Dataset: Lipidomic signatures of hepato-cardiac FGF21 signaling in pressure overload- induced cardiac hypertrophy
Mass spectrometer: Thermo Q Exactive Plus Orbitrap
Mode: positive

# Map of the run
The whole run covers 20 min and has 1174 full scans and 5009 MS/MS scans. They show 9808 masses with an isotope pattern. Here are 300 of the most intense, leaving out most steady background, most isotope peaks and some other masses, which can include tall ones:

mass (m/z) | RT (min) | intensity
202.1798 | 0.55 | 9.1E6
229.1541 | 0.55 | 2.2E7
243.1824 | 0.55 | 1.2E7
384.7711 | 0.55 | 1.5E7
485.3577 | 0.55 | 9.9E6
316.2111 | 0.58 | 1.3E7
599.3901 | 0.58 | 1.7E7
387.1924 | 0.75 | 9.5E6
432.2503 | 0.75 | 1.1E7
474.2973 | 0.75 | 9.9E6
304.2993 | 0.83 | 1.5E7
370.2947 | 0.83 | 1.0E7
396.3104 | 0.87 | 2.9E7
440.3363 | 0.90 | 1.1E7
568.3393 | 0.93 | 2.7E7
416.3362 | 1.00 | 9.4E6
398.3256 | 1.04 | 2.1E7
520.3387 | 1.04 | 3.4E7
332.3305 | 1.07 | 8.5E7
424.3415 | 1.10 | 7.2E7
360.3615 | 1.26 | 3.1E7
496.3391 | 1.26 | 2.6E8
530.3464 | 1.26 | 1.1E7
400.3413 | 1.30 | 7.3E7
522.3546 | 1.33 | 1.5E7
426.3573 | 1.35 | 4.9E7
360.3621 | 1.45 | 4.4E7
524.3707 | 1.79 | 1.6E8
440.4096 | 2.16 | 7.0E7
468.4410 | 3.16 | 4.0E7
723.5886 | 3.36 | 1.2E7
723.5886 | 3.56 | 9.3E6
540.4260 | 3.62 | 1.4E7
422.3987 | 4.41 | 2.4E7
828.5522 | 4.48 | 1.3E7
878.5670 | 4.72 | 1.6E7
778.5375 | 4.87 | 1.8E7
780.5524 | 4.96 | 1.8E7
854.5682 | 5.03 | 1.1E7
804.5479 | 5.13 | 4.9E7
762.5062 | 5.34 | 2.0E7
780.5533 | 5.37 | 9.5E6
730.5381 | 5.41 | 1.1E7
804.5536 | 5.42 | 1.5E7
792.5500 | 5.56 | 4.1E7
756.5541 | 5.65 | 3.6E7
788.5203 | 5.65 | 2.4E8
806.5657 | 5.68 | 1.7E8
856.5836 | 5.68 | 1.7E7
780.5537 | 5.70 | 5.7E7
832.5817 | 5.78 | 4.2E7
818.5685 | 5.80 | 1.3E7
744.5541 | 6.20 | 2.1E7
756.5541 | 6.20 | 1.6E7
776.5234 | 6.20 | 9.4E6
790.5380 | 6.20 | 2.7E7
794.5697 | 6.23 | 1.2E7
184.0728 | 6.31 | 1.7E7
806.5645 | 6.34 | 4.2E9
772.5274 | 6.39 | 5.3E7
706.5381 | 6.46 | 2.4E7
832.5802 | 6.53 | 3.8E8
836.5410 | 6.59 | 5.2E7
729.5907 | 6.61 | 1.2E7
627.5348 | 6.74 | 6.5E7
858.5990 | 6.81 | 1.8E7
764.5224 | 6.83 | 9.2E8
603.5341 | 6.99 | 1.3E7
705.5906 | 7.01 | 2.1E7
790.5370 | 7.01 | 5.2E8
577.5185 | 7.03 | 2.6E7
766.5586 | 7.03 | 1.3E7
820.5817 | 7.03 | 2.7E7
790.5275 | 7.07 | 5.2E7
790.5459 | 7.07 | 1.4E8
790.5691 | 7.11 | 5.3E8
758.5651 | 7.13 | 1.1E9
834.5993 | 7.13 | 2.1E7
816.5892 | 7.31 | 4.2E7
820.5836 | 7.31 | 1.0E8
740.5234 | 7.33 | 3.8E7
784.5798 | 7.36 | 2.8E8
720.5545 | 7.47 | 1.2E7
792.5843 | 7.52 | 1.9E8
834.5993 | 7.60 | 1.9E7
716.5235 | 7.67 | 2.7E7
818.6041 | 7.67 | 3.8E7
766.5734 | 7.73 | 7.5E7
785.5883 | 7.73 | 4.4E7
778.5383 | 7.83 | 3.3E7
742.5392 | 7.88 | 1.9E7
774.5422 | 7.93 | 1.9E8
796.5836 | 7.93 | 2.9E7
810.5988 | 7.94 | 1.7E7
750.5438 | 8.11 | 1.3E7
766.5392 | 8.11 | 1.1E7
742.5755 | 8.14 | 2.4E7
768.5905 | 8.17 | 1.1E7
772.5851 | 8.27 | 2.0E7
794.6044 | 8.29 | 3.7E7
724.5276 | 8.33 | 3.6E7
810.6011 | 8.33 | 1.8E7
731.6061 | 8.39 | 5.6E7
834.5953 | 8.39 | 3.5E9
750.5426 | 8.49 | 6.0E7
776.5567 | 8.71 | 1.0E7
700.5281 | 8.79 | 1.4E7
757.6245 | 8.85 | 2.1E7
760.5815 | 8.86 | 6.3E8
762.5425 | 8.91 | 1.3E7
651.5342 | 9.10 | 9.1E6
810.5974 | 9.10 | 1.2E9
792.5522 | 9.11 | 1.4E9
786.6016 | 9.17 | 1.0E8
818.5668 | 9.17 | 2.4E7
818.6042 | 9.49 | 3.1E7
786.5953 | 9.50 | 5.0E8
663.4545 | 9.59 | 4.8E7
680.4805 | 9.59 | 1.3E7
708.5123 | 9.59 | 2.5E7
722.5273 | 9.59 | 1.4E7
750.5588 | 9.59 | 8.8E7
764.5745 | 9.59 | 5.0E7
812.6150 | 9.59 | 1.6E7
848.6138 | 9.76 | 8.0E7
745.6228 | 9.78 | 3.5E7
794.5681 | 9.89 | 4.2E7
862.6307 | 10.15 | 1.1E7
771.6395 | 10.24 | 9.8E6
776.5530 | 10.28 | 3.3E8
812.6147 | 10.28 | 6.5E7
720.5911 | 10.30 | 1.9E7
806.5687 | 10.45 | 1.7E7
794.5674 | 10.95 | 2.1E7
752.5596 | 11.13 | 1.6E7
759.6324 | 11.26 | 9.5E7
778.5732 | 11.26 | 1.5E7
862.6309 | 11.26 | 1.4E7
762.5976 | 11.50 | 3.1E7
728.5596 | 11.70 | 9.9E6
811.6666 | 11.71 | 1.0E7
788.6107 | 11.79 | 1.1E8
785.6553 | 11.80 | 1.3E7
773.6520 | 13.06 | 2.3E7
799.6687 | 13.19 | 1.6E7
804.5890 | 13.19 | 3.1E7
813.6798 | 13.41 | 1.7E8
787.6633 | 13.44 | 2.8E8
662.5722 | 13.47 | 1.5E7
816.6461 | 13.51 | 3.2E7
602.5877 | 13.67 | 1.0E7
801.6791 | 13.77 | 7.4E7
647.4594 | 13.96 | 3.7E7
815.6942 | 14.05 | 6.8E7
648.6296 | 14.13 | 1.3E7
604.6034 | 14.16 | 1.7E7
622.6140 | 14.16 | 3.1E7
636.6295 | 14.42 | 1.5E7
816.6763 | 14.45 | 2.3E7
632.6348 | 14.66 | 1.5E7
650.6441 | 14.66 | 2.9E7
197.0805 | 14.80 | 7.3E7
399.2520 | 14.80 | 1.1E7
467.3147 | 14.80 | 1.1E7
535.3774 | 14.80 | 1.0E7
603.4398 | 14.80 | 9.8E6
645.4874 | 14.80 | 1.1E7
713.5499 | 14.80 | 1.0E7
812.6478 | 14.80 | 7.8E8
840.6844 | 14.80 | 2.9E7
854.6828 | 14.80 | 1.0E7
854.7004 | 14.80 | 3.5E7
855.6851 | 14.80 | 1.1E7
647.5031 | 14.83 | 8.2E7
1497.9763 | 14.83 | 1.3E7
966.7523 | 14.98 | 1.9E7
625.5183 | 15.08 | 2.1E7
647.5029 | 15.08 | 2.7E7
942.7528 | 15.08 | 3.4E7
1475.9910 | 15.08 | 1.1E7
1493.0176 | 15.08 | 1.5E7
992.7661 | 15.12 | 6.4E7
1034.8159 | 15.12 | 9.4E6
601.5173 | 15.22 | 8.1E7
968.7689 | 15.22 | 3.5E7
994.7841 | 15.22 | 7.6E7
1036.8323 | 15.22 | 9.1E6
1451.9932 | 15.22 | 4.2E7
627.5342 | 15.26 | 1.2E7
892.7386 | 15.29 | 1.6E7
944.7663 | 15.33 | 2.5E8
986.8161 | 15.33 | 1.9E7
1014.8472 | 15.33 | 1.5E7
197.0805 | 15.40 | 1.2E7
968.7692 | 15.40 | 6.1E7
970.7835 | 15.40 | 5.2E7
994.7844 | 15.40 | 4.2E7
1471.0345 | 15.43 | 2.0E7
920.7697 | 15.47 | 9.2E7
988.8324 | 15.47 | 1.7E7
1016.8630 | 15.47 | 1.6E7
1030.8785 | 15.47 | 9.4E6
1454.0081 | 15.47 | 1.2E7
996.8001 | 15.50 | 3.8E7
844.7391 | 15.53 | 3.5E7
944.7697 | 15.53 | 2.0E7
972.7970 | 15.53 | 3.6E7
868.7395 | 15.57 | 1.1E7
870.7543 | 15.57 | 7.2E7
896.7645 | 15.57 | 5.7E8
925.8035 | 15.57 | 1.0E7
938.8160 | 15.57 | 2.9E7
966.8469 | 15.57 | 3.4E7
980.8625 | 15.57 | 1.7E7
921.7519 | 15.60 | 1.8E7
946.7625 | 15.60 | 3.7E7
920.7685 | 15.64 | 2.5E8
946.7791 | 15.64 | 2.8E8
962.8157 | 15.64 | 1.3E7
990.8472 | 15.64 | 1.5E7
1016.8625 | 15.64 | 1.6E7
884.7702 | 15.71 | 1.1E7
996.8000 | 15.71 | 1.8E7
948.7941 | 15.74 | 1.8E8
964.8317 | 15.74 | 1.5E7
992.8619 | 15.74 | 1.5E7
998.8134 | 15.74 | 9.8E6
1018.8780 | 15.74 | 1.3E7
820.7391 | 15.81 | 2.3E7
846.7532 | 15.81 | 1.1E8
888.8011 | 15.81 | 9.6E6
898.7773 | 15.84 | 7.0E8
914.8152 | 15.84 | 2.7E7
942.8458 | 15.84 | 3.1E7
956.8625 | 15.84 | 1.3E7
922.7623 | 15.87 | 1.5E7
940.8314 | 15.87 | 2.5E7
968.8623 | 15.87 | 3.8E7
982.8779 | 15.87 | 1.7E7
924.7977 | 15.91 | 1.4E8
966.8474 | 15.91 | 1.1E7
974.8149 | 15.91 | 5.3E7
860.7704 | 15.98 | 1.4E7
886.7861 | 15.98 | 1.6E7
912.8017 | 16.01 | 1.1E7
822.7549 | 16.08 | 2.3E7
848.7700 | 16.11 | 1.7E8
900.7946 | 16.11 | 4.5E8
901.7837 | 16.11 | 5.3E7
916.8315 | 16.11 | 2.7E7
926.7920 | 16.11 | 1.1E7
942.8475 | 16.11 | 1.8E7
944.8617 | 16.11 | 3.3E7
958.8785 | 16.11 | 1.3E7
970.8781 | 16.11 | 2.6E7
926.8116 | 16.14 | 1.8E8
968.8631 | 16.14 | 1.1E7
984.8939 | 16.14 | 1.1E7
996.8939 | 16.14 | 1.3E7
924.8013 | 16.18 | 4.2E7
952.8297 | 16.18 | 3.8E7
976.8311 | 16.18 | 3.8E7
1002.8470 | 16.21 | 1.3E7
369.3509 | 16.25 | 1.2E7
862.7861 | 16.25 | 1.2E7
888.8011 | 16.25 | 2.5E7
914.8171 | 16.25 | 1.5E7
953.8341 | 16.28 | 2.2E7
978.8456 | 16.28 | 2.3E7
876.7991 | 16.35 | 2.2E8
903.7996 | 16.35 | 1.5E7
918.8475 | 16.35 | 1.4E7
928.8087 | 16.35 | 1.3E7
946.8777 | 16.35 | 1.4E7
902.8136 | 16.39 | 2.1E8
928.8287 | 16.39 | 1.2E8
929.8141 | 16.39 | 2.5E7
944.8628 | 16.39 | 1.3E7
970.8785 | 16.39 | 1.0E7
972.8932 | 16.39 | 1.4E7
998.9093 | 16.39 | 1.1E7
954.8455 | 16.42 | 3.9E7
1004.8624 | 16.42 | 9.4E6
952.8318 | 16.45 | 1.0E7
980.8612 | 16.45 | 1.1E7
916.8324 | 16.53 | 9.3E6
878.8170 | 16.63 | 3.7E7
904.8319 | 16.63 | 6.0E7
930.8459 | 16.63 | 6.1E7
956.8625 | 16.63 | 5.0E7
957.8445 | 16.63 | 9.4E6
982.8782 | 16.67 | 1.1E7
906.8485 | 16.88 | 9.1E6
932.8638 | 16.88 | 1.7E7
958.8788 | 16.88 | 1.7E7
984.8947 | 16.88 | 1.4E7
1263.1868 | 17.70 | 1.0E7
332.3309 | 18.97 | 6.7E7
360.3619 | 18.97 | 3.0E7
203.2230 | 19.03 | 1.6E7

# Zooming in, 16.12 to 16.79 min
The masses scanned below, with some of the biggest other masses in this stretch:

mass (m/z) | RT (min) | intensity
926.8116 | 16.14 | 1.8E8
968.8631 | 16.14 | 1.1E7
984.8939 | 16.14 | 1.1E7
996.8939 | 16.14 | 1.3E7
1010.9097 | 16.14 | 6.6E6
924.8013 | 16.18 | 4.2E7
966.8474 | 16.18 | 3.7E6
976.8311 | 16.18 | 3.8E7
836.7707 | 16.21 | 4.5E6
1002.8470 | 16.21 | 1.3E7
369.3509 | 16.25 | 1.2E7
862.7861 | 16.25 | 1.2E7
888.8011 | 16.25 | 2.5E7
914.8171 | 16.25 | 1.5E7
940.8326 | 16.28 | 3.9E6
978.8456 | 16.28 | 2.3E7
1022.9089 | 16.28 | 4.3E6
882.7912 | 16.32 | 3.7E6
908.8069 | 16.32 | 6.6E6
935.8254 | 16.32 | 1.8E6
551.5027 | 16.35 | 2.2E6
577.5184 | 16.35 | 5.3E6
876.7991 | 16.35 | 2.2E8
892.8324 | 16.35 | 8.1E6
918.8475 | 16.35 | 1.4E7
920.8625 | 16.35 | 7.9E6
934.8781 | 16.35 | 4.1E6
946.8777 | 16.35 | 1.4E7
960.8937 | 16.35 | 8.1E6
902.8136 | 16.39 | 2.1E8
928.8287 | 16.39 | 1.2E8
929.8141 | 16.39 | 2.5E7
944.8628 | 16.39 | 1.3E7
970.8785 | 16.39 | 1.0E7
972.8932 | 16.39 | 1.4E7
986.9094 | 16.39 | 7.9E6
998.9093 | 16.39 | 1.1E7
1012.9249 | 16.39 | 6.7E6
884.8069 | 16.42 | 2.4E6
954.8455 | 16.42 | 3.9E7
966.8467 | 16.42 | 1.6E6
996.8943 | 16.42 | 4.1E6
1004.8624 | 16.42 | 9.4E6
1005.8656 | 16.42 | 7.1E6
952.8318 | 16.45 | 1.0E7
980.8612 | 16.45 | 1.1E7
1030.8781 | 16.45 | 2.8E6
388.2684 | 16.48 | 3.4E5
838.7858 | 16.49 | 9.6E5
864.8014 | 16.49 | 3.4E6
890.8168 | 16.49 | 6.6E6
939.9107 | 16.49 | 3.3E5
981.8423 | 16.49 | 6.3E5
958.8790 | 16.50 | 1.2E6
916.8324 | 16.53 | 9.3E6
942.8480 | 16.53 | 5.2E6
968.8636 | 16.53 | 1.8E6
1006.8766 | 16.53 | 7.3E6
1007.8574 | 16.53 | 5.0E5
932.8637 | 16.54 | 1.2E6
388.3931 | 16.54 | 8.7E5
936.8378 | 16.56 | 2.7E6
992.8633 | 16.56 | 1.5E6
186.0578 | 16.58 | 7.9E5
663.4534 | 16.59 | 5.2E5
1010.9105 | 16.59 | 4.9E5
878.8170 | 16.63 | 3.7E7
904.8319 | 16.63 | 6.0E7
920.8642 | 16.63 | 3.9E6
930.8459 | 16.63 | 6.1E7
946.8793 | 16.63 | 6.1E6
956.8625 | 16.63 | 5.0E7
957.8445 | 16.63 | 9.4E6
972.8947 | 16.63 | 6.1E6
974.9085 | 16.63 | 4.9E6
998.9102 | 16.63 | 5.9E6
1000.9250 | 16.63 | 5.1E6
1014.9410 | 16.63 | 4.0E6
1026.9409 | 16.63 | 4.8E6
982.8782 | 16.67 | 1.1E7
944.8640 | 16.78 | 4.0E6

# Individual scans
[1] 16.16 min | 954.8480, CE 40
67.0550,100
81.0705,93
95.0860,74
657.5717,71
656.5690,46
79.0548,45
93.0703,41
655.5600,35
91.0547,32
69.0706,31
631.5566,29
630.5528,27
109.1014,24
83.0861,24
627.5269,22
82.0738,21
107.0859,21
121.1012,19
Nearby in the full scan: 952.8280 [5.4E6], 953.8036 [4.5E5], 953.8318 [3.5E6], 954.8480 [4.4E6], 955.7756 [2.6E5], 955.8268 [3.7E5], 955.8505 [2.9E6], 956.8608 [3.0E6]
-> The ion is C61H112NO6+.
Peak assignments: 67.0550 C5H7+; 69.0706 C5H9+; 79.0548 C6H7+; 81.0705 C6H9+; 83.0861 C6H11+; 91.0547 C7H7+; 93.0703 C7H9+; 95.0860 C7H11+; 107.0859 C8H11+; 109.1014 C8H13+; 121.1012 C9H13+; 627.5269 C40H69NO4+•; 631.5566 C40H73NO4+•; 657.5717 C42H75NO4+•

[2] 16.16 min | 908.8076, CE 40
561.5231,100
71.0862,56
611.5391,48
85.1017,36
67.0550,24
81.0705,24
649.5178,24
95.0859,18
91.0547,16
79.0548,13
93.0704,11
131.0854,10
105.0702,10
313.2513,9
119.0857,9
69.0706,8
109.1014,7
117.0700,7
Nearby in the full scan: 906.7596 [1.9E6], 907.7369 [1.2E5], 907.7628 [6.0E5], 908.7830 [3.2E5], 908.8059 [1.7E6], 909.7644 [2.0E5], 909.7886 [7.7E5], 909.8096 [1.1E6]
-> Ion C59H106NO5+, likely [M+NH4]+ of C59H102O5; structure open.
Peak assignments: 67.0550 C5H7+; 69.0706 C5H9+; 71.0862 C5H11+; 79.0548 C6H7+; 81.0705 C6H9+; 85.1017 C6H13+; 91.0547 C7H7+; 93.0704 C7H9+; 95.0859 C7H11+; 105.0702 C8H9+; 109.1014 C8H13+; 117.0700 C9H9+; 119.0857 C9H11+; 131.0854 C10H11+; 561.5231 C37H69O3+; 611.5391 C41H71O3+

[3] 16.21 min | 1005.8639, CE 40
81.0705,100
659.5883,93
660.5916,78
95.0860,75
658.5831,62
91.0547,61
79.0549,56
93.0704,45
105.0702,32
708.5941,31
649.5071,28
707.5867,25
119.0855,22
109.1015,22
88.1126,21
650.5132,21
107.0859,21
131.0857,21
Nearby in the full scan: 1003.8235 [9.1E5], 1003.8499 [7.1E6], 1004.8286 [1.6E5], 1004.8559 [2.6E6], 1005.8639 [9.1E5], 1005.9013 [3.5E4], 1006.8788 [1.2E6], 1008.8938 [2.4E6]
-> Best ion formula, uncertain: C65H114NO6+. The selected precursor is its M+1 isotope peak.

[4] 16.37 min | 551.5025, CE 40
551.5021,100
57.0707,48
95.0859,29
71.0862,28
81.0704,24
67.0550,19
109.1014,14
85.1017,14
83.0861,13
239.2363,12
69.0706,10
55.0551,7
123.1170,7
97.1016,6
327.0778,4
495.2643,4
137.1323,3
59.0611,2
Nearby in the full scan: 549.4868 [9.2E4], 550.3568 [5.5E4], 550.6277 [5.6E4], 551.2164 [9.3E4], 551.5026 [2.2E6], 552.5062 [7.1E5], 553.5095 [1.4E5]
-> The ion is C35H67O4+. Class: Glycerolipids.
Peak assignments: 55.0551 C4H7+; 57.0707 C4H9+; 67.0550 C5H7+; 69.0706 C5H9+; 71.0862 C5H11+; 81.0704 C6H9+; 83.0861 C6H11+; 85.1017 C6H13+; 95.0859 C7H11+; 97.1016 C7H13+; 109.1014 C8H13+; 123.1170 C9H15+; 137.1323 C10H17+; 239.2363 C16H31O+; 551.5021 C35H67O4+ (precursor)

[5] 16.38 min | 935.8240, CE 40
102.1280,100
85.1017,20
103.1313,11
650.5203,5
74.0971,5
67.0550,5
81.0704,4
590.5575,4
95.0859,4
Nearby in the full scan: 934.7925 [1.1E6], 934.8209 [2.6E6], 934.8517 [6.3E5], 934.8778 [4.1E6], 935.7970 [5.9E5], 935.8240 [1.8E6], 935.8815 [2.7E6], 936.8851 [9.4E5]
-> Best ion formula, uncertain: C61H108NO5+. The selected precursor is its M+1 isotope peak. The spectrum may be mixed.

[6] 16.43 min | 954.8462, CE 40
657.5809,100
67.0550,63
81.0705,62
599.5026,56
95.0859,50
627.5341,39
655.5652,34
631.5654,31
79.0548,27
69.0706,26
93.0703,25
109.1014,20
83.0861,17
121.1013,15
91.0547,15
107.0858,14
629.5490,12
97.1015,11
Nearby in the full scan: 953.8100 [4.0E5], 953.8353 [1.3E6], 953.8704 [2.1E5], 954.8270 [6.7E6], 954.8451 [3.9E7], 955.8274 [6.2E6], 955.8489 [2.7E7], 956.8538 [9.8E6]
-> triacylglycerol; TG 58:5; C61H108O6; [M+NH4]+.
Peak assignments: 67.0550 C5H7+; 69.0706 C5H9+; 79.0548 C6H7+; 81.0705 C6H9+; 83.0861 C6H11+; 91.0547 C7H7+; 93.0703 C7H9+; 95.0859 C7H11+; 97.1015 C7H13+; 107.0858 C8H11+; 109.1014 C8H13+; 121.1013 C9H13+; 599.5026 C39H67O4+; 627.5341 C41H71O4+; 629.5490 C41H73O4+; 631.5654 C41H75O4+; 655.5652 C43H75O4+; 657.5809 C43H77O4+

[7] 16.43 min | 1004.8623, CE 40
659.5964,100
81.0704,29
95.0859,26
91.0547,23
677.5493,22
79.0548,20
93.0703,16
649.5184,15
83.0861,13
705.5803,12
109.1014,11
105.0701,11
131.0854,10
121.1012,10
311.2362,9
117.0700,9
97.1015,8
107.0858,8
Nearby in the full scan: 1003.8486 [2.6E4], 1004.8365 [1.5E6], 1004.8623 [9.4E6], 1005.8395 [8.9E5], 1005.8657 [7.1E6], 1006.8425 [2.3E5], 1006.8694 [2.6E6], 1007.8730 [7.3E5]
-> [M+NH4]+ of TG 62:8, C65H110O6 (rule-based lipid annotation). Only the total of carbons and double bonds is known.
Peak assignments: 79.0548 C6H7+; 81.0704 C6H9+; 83.0861 C6H11+; 91.0547 C7H7+; 93.0703 C7H9+; 95.0859 C7H11+; 97.1015 C7H13+; 105.0701 C8H9+; 107.0858 C8H11+; 109.1014 C8H13+; 117.0700 C9H9+; 121.1012 C9H13+; 131.0854 C10H11+; 311.2362 C22H31O+; 649.5184 C43H69O4+; 659.5964 C43H79O4+; 677.5493 C45H73O4+; 705.5803 C47H77O4+

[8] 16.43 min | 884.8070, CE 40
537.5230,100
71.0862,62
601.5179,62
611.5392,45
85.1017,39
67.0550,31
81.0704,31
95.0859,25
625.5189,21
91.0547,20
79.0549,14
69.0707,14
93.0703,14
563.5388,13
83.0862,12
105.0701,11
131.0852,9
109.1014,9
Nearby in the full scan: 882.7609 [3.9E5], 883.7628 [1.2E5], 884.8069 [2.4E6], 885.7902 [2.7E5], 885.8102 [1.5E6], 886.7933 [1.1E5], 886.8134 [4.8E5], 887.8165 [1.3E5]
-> Ion C57H106NO5+, likely [M+NH4]+ of C57H102O5; structure open. Class: Glycerolipids.
Peak assignments: 67.0550 C5H7+; 69.0707 C5H9+; 71.0862 C5H11+; 79.0549 C6H7+; 81.0704 C6H9+; 83.0862 C6H11+; 85.1017 C6H13+; 91.0547 C7H7+; 93.0703 C7H9+; 95.0859 C7H11+; 105.0701 C8H9+; 109.1014 C8H13+; 131.0852 C10H11+; 537.5230 C35H69O3+; 563.5388 C37H71O3+; 601.5179 C39H69O4+; 611.5392 C41H71O3+

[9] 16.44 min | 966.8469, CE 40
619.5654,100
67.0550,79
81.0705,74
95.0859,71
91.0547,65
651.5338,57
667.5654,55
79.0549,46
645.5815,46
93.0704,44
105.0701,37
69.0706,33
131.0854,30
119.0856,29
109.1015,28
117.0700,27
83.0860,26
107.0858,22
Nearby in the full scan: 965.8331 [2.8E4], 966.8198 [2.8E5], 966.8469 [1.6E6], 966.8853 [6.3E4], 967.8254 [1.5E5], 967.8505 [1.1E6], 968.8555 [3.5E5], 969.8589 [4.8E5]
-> Ion C62H112NO6+, likely [M+NH4]+ of C62H108O6; structure open. Class: Glycerolipids.
Peak assignments: 67.0550 C5H7+; 69.0706 C5H9+; 79.0549 C6H7+; 81.0705 C6H9+; 83.0860 C6H11+; 91.0547 C7H7+; 93.0704 C7H9+; 95.0859 C7H11+; 105.0701 C8H9+; 107.0858 C8H11+; 109.1015 C8H13+; 117.0700 C9H9+; 119.0856 C9H11+; 131.0854 C10H11+; 619.5654 C40H75O4+; 645.5815 C42H77O4+; 651.5338 C43H71O4+; 667.5654 C44H75O4+

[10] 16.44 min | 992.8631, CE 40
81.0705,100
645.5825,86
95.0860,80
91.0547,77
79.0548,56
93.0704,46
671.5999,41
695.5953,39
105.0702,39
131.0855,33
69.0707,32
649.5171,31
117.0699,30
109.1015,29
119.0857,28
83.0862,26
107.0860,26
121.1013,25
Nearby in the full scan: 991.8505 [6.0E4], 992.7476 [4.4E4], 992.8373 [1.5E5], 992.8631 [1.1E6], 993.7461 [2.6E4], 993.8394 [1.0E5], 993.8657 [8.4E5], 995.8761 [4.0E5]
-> Ion C64H114NO6+, likely [M+NH4]+ of C64H110O6; structure open.
Peak assignments: 69.0707 C5H9+; 79.0548 C6H7+; 81.0705 C6H9+; 83.0862 C6H11+; 91.0547 C7H7+; 93.0704 C7H9+; 95.0860 C7H11+; 105.0702 C8H9+; 107.0860 C8H11+; 109.1015 C8H13+; 117.0699 C9H9+; 119.0857 C9H11+; 121.1013 C9H13+; 131.0855 C10H11+; 645.5825 C42H77O4+; 649.5171 C43H69O4+; 671.5999 C44H79O4+; 695.5953 C46H79O4+

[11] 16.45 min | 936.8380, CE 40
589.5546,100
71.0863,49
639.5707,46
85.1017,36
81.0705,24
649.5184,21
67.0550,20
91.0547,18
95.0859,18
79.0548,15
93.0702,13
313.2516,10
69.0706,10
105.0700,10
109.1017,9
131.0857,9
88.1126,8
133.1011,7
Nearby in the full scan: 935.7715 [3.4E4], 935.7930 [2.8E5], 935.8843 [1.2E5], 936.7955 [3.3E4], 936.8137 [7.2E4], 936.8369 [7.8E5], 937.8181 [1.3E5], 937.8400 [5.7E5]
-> The ion is C61H110NO5+. This ion alone may not settle the call.
Peak assignments: 67.0550 C5H7+; 69.0706 C5H9+; 71.0863 C5H11+; 79.0548 C6H7+; 81.0705 C6H9+; 85.1017 C6H13+; 88.1126 C5H14N+; 91.0547 C7H7+; 93.0702 C7H9+; 95.0859 C7H11+; 105.0700 C8H9+; 109.1017 C8H13+; 131.0857 C10H11+; 133.1011 C10H13+; 313.2516 C22H33O+; 589.5546 C39H73O3+; 639.5707 C43H75O3+

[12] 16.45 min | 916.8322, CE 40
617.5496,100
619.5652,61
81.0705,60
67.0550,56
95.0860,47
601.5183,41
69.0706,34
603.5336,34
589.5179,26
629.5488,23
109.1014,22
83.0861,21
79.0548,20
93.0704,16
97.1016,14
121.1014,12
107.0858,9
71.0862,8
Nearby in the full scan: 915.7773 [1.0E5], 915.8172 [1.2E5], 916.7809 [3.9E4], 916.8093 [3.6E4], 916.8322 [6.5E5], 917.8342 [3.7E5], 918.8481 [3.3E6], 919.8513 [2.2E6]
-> Lipid: TG 55:3 (C58H106O6, [M+NH4]+). Only the total of carbons and double bonds is known.
Peak assignments: 67.0550 C5H7+; 69.0706 C5H9+; 71.0862 C5H11+; 79.0548 C6H7+; 81.0705 C6H9+; 83.0861 C6H11+; 93.0704 C7H9+; 95.0860 C7H11+; 97.1016 C7H13+; 107.0858 C8H11+; 109.1014 C8H13+; 121.1014 C9H13+; 589.5179 C38H69O4+; 601.5183 C39H69O4+; 603.5336 C39H71O4+; 617.5496 C40H73O4+; 619.5652 C40H75O4+; 629.5488 C41H73O4+

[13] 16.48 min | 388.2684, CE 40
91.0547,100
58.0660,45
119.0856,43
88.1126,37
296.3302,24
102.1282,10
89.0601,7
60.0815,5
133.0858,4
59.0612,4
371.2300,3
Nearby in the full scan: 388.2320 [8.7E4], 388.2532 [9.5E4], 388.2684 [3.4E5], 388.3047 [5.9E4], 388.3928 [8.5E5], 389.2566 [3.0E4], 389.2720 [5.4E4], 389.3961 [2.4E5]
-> Ranked ion formulas (unconfirmed): C20H38NO6+ 0.79. Under C20H38NO6+: fragment formulas: 133.0858 C6H13O3+, 119.0856 C9H11+, 102.1282 C6H16N+, 91.0547 C7H7+, 89.0601 C4H9O2+, 88.1126 C5H14N+, 60.0815 C3H10N+, 58.0660 C3H8N+. The spectrum may be mixed.

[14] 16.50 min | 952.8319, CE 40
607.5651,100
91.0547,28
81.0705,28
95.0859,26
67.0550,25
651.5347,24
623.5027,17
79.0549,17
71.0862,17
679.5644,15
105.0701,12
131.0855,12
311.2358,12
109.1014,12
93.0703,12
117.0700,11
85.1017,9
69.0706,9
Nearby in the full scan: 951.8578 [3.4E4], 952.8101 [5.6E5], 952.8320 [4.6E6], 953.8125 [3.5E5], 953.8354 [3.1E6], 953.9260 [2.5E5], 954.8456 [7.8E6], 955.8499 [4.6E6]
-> Level 3: TG 58:6 | C61H106O6 | [M+NH4]+.
Peak assignments: 67.0550 C5H7+; 69.0706 C5H9+; 71.0862 C5H11+; 79.0549 C6H7+; 81.0705 C6H9+; 85.1017 C6H13+; 91.0547 C7H7+; 93.0703 C7H9+; 95.0859 C7H11+; 105.0701 C8H9+; 109.1014 C8H13+; 117.0700 C9H9+; 131.0855 C10H11+; 607.5651 C39H75O4+; 623.5027 C41H67O4+; 651.5347 C43H71O4+; 679.5644 C45H75O4+

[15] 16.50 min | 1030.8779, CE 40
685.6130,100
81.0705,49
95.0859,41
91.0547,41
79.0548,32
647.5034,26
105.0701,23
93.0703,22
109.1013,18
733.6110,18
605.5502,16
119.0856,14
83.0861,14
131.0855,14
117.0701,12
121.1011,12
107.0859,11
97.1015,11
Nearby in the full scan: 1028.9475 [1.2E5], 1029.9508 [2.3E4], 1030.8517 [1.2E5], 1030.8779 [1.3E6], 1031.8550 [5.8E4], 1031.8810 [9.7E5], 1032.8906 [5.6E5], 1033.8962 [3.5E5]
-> The ion is C67H116NO6+.
Peak assignments: 79.0548 C6H7+; 81.0705 C6H9+; 83.0861 C6H11+; 91.0547 C7H7+; 93.0703 C7H9+; 95.0859 C7H11+; 97.1015 C7H13+; 105.0701 C8H9+; 107.0859 C8H11+; 109.1013 C8H13+; 117.0701 C9H9+; 119.0856 C9H11+; 121.1011 C9H13+; 131.0855 C10H11+; 605.5502 C39H73O4+; 647.5034 C43H67O4+; 685.6130 C45H81O4+; 733.6110 C49H81O4+

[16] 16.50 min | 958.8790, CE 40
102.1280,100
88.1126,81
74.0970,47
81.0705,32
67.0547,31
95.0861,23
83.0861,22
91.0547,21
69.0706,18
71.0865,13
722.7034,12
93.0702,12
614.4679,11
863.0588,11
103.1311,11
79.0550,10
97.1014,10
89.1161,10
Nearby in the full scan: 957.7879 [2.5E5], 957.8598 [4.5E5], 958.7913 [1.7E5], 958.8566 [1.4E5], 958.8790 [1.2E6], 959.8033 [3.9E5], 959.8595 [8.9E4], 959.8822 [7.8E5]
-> The ion is C61H116NO6+.
Peak assignments: 67.0547 C5H7+; 69.0706 C5H9+; 71.0865 C5H11+; 79.0550 C6H7+; 81.0705 C6H9+; 83.0861 C6H11+; 91.0547 C7H7+; 93.0702 C7H9+; 95.0861 C7H11+; 97.1014 C7H13+; 722.7034 C46H92NO4+

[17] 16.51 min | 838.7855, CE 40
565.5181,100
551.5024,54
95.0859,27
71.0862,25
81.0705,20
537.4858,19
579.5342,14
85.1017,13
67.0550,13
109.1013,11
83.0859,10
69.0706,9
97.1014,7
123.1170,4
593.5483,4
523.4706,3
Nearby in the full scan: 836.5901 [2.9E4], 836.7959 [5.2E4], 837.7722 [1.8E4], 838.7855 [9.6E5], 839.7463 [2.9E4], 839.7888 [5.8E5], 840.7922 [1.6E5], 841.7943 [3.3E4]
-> triacylglycerol; TG 49:0; C52H100O6; [M+NH4]+.
Peak assignments: 67.0550 C5H7+; 69.0706 C5H9+; 71.0862 C5H11+; 81.0705 C6H9+; 83.0859 C6H11+; 85.1017 C6H13+; 95.0859 C7H11+; 97.1014 C7H13+; 109.1013 C8H13+; 123.1170 C9H15+; 551.5024 C35H67O4+; 565.5181 C36H69O4+; 579.5342 C37H71O4+

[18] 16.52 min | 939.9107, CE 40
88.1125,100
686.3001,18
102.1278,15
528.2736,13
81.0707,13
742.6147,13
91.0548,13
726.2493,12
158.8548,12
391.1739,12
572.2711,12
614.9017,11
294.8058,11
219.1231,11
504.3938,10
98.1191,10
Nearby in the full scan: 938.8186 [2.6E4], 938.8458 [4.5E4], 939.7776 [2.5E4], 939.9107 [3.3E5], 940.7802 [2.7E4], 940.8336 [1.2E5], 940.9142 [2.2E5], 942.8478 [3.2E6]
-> Small ions: 102.1278 C6H16N+, 91.0548 C7H7+, 88.1125 C5H14N+, 81.0707 C6H9+.

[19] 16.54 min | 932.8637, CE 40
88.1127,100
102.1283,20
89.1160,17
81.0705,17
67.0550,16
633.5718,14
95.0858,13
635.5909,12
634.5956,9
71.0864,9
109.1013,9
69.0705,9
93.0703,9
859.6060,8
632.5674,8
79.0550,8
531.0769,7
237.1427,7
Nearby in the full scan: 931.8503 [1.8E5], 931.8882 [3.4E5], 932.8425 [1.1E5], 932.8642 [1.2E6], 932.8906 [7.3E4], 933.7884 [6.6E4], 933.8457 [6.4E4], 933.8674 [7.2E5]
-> Best ion formula, uncertain: C59H114NO6+. A better scan would help confirm this.
Peak assignments: 67.0550 C5H7+; 69.0705 C5H9+; 71.0864 C5H11+; 79.0550 C6H7+; 81.0705 C6H9+; 93.0703 C7H9+; 95.0858 C7H11+; 109.1013 C8H13+; 633.5718 C40H75NO4+•

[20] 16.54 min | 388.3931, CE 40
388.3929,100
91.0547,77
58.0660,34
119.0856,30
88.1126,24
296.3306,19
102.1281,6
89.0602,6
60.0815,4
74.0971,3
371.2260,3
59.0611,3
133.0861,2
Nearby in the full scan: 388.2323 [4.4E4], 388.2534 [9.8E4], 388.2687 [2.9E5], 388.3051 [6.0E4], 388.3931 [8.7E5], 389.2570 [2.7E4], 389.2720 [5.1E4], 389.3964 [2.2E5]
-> Likely N-Benzyldimethylstearyl ammonium, CCCCCCCCCCCCCCCCCC[N+](C)(C)Cc1ccccc1 or a close isomer (C27H50N, [M]+).
Peak assignments: 58.0660 C3H8N+; 60.0815 C3H10N+; 88.1126 C5H14N+; 91.0547 C7H7+; 102.1281 C6H16N+; 119.0856 C9H11+; 296.3306 C20H42N+ loss of C7H8; 388.3929 C27H50N+ (precursor)

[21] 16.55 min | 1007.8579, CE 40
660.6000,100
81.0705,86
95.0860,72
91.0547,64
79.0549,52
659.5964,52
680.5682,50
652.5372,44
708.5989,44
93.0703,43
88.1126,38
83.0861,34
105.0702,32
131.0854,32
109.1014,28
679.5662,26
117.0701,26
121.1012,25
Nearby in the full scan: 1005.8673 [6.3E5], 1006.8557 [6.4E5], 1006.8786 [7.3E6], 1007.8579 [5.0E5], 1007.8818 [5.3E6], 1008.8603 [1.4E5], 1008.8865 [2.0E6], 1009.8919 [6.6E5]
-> Small ions: 131.0854 C10H11+, 121.1012 C9H13+, 117.0701 C9H9+, 109.1014 C8H13+, 105.0702 C8H9+, 95.0860 C7H11+, 93.0703 C7H9+, 91.0547 C7H7+, 88.1126 C5H14N+, 83.0861 C6H11+, 81.0705 C6H9+, 79.0549 C6H7+. The spectrum may be mixed.

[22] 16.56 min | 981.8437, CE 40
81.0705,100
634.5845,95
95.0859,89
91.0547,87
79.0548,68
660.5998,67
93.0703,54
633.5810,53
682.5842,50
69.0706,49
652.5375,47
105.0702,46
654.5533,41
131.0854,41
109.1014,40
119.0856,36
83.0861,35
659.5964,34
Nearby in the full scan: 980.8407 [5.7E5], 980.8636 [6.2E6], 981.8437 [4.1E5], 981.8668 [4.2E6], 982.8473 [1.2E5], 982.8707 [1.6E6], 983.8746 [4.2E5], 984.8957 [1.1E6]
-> Small ions: 131.0854 C10H11+, 119.0856 C9H11+, 109.1014 C8H13+, 105.0702 C8H9+, 95.0859 C7H11+, 93.0703 C7H9+, 91.0547 C7H7+, 83.0861 C6H11+, 81.0705 C6H9+, 79.0548 C6H7+, 69.0706 C5H9+. The spectrum may be mixed.

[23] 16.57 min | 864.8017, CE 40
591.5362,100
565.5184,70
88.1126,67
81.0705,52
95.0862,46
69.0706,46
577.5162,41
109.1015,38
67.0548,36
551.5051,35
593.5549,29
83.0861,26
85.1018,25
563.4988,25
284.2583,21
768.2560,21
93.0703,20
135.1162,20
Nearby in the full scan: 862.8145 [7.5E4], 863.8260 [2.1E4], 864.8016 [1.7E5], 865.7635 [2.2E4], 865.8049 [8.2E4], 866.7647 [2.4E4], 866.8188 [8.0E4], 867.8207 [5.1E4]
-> The ion is C54H106NO6+.
Peak assignments: 67.0548 C5H7+; 69.0706 C5H9+; 81.0705 C6H9+; 83.0861 C6H11+; 85.1018 C6H13+; 93.0703 C7H9+; 95.0862 C7H11+; 109.1015 C8H13+; 284.2583 C17H34NO2+; 551.5051 C35H67O4+; 565.5184 C36H69O4+; 591.5362 C38H71O4+; 593.5549 C38H73O4+

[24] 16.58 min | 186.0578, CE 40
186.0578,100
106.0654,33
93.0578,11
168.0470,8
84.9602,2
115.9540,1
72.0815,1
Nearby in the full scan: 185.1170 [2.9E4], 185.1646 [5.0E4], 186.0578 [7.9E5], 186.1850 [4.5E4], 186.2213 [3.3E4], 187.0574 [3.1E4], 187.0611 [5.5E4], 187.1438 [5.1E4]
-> Ion C8H12NO2S+, likely [M+H]+ of C8H11NO2S; structure open. A better scan would help confirm this.
Peak assignments: 93.0578 C6H7N+•; 106.0654 C7H8N+ loss of CH4O2S; 186.0578 C8H12NO2S+ (precursor)

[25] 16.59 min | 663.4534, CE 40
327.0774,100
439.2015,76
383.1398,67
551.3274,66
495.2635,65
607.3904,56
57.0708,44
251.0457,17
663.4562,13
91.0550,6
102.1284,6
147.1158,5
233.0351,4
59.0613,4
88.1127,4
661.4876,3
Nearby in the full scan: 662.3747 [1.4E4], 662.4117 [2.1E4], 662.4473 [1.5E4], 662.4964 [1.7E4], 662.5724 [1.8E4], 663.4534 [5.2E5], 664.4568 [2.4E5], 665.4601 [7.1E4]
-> Mass differences fit C4H8 to 607.3904. Small ions: 102.1284 C6H16N+, 91.0550 C7H7+, 57.0708 C4H9+.

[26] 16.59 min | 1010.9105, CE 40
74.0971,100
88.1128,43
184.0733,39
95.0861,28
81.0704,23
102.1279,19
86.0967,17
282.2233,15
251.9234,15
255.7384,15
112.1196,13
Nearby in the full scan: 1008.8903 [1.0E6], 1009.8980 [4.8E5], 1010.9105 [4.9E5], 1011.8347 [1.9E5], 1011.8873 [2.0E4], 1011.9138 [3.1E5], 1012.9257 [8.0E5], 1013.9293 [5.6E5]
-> Small ions: 102.1279 C6H16N+, 95.0861 C7H11+, 88.1128 C5H14N+, 86.0967 C5H12N+, 81.0704 C6H9+, 74.0971 C4H12N+.

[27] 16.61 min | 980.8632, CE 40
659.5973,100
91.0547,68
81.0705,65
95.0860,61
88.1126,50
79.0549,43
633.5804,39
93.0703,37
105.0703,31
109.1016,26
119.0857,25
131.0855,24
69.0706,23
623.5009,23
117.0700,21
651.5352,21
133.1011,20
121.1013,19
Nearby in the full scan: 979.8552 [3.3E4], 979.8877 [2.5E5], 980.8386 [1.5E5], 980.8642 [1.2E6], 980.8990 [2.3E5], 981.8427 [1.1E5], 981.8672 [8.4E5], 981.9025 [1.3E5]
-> The ion is C63H114NO6+. Class: Glycerolipids.
Peak assignments: 69.0706 C5H9+; 79.0549 C6H7+; 81.0705 C6H9+; 91.0547 C7H7+; 93.0703 C7H9+; 95.0860 C7H11+; 105.0703 C8H9+; 109.1016 C8H13+; 117.0700 C9H9+; 119.0857 C9H11+; 121.1013 C9H13+; 131.0855 C10H11+; 133.1011 C10H13+; 633.5804 C41H77O4+; 651.5352 C43H71O4+; 659.5973 C43H79O4+

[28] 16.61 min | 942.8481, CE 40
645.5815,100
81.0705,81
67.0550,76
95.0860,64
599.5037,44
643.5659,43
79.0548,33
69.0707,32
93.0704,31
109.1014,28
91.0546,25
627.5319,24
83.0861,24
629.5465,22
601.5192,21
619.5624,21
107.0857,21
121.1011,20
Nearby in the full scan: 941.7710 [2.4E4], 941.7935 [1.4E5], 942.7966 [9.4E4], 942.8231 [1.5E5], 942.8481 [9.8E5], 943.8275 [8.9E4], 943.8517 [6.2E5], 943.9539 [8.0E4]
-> Ion C60H112NO6+, likely [M+NH4]+ of C60H108O6; structure open.
Peak assignments: 67.0550 C5H7+; 69.0707 C5H9+; 79.0548 C6H7+; 81.0705 C6H9+; 83.0861 C6H11+; 91.0546 C7H7+; 93.0704 C7H9+; 95.0860 C7H11+; 107.0857 C8H11+; 109.1014 C8H13+; 121.1011 C9H13+; 599.5037 C39H67O4+; 601.5192 C39H69O4+; 643.5659 C42H75O4+; 645.5815 C42H77O4+

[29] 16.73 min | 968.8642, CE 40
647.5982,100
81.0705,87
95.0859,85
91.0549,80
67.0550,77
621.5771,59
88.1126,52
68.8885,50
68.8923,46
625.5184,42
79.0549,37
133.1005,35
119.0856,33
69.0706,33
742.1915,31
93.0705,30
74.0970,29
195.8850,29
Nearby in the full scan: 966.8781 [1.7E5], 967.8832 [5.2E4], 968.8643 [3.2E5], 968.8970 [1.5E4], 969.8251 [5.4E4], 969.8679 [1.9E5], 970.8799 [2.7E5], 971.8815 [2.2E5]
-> Best ion formula, uncertain: C62H114NO6+. Class: Glycerolipids.
Peak assignments: 67.0550 C5H7+; 69.0706 C5H9+; 79.0549 C6H7+; 81.0705 C6H9+; 91.0549 C7H7+; 93.0705 C7H9+; 95.0859 C7H11+; 119.0856 C9H11+; 625.5184 C41H69O4+; 647.5982 C42H79O4+

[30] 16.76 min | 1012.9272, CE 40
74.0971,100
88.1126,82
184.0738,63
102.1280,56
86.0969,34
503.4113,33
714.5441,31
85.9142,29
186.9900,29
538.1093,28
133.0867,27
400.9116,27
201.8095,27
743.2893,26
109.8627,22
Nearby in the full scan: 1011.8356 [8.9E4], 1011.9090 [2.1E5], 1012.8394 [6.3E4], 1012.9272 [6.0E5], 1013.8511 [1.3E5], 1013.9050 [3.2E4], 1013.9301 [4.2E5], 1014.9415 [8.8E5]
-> Small ions: 133.0867 C6H13O3+, 102.1280 C6H16N+, 88.1126 C5H14N+, 86.0969 C5H12N+, 74.0971 C4H12N+.

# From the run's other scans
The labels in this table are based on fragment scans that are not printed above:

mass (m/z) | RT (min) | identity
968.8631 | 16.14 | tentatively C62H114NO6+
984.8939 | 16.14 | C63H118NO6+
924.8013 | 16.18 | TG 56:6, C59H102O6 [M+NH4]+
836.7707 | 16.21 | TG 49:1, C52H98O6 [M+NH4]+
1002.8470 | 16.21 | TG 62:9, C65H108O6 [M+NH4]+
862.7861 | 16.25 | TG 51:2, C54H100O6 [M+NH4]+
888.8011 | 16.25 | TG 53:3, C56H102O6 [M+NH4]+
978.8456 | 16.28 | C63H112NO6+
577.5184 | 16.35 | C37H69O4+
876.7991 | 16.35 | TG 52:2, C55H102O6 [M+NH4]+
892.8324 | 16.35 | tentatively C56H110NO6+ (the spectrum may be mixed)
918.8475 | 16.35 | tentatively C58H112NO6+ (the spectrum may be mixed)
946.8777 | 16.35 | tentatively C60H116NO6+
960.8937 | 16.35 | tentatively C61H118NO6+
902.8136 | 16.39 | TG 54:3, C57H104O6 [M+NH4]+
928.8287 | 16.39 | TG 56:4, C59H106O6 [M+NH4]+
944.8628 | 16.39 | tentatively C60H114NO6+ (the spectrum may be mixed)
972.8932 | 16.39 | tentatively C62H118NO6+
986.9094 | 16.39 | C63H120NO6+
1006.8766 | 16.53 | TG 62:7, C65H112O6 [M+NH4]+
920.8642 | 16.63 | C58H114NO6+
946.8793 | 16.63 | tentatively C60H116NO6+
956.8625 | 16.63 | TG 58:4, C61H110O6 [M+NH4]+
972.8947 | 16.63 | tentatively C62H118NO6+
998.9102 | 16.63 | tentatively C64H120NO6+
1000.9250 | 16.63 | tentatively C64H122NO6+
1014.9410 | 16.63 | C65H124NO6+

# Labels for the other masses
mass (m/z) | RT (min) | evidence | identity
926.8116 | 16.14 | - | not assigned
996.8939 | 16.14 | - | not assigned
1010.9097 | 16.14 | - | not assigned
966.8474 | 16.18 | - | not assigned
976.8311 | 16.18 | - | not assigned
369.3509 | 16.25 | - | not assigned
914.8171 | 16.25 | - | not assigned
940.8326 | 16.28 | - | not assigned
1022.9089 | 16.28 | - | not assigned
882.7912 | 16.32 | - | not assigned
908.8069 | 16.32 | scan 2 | probably C59H102O5 [M+NH4]+
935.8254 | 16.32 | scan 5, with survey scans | probably an isotope peak of 934.8217
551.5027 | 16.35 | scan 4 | C35H67O4+
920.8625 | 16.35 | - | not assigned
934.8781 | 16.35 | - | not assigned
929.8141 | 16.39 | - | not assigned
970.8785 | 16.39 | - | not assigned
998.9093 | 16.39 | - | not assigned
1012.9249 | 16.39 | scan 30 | not assigned
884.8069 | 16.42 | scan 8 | probably C57H102O5 [M+NH4]+
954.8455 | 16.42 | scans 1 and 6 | TG 58:5, C61H108O6 [M+NH4]+
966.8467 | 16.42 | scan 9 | probably C62H108O6 [M+NH4]+
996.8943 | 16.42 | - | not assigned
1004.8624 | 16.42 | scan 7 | TG 62:8, C65H110O6 [M+NH4]+
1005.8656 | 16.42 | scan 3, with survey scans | probably an isotope peak of 1004.8624
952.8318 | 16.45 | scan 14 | TG 58:6, C61H106O6 [M+NH4]+
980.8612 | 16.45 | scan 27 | C63H114NO6+
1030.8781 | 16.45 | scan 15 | C67H116NO6+
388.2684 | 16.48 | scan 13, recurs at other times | not assigned (perhaps background, or a peak's tail)
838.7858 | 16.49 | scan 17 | TG 49:0, C52H100O6 [M+NH4]+
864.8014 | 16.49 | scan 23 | C54H106NO6+
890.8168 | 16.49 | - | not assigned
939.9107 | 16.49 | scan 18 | not assigned
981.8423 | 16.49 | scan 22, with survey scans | probably an isotope peak of 978.8469
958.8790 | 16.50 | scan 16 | C61H116NO6+
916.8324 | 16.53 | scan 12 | TG 55:3, C58H106O6 [M+NH4]+
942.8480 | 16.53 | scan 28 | probably C60H108O6 [M+NH4]+
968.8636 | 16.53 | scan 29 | tentatively C62H114NO6+
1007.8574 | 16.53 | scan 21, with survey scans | probably an isotope peak of 1006.8538
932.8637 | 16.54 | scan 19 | tentatively C59H114NO6+
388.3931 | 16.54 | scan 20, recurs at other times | likely N-Benzyldimethylstearyl ammonium or an isomer, C27H50N [M]+, usually a lab contaminant (perhaps background, or a peak's tail)
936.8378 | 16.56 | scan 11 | probably C61H110NO5+
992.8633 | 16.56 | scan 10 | probably C64H110O6 [M+NH4]+
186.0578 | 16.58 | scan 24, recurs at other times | probably C8H11NO2S [M+H]+ (perhaps background, or a peak's tail)
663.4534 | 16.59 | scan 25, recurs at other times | not assigned (perhaps background, or a peak's tail)
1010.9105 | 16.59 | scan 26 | not assigned
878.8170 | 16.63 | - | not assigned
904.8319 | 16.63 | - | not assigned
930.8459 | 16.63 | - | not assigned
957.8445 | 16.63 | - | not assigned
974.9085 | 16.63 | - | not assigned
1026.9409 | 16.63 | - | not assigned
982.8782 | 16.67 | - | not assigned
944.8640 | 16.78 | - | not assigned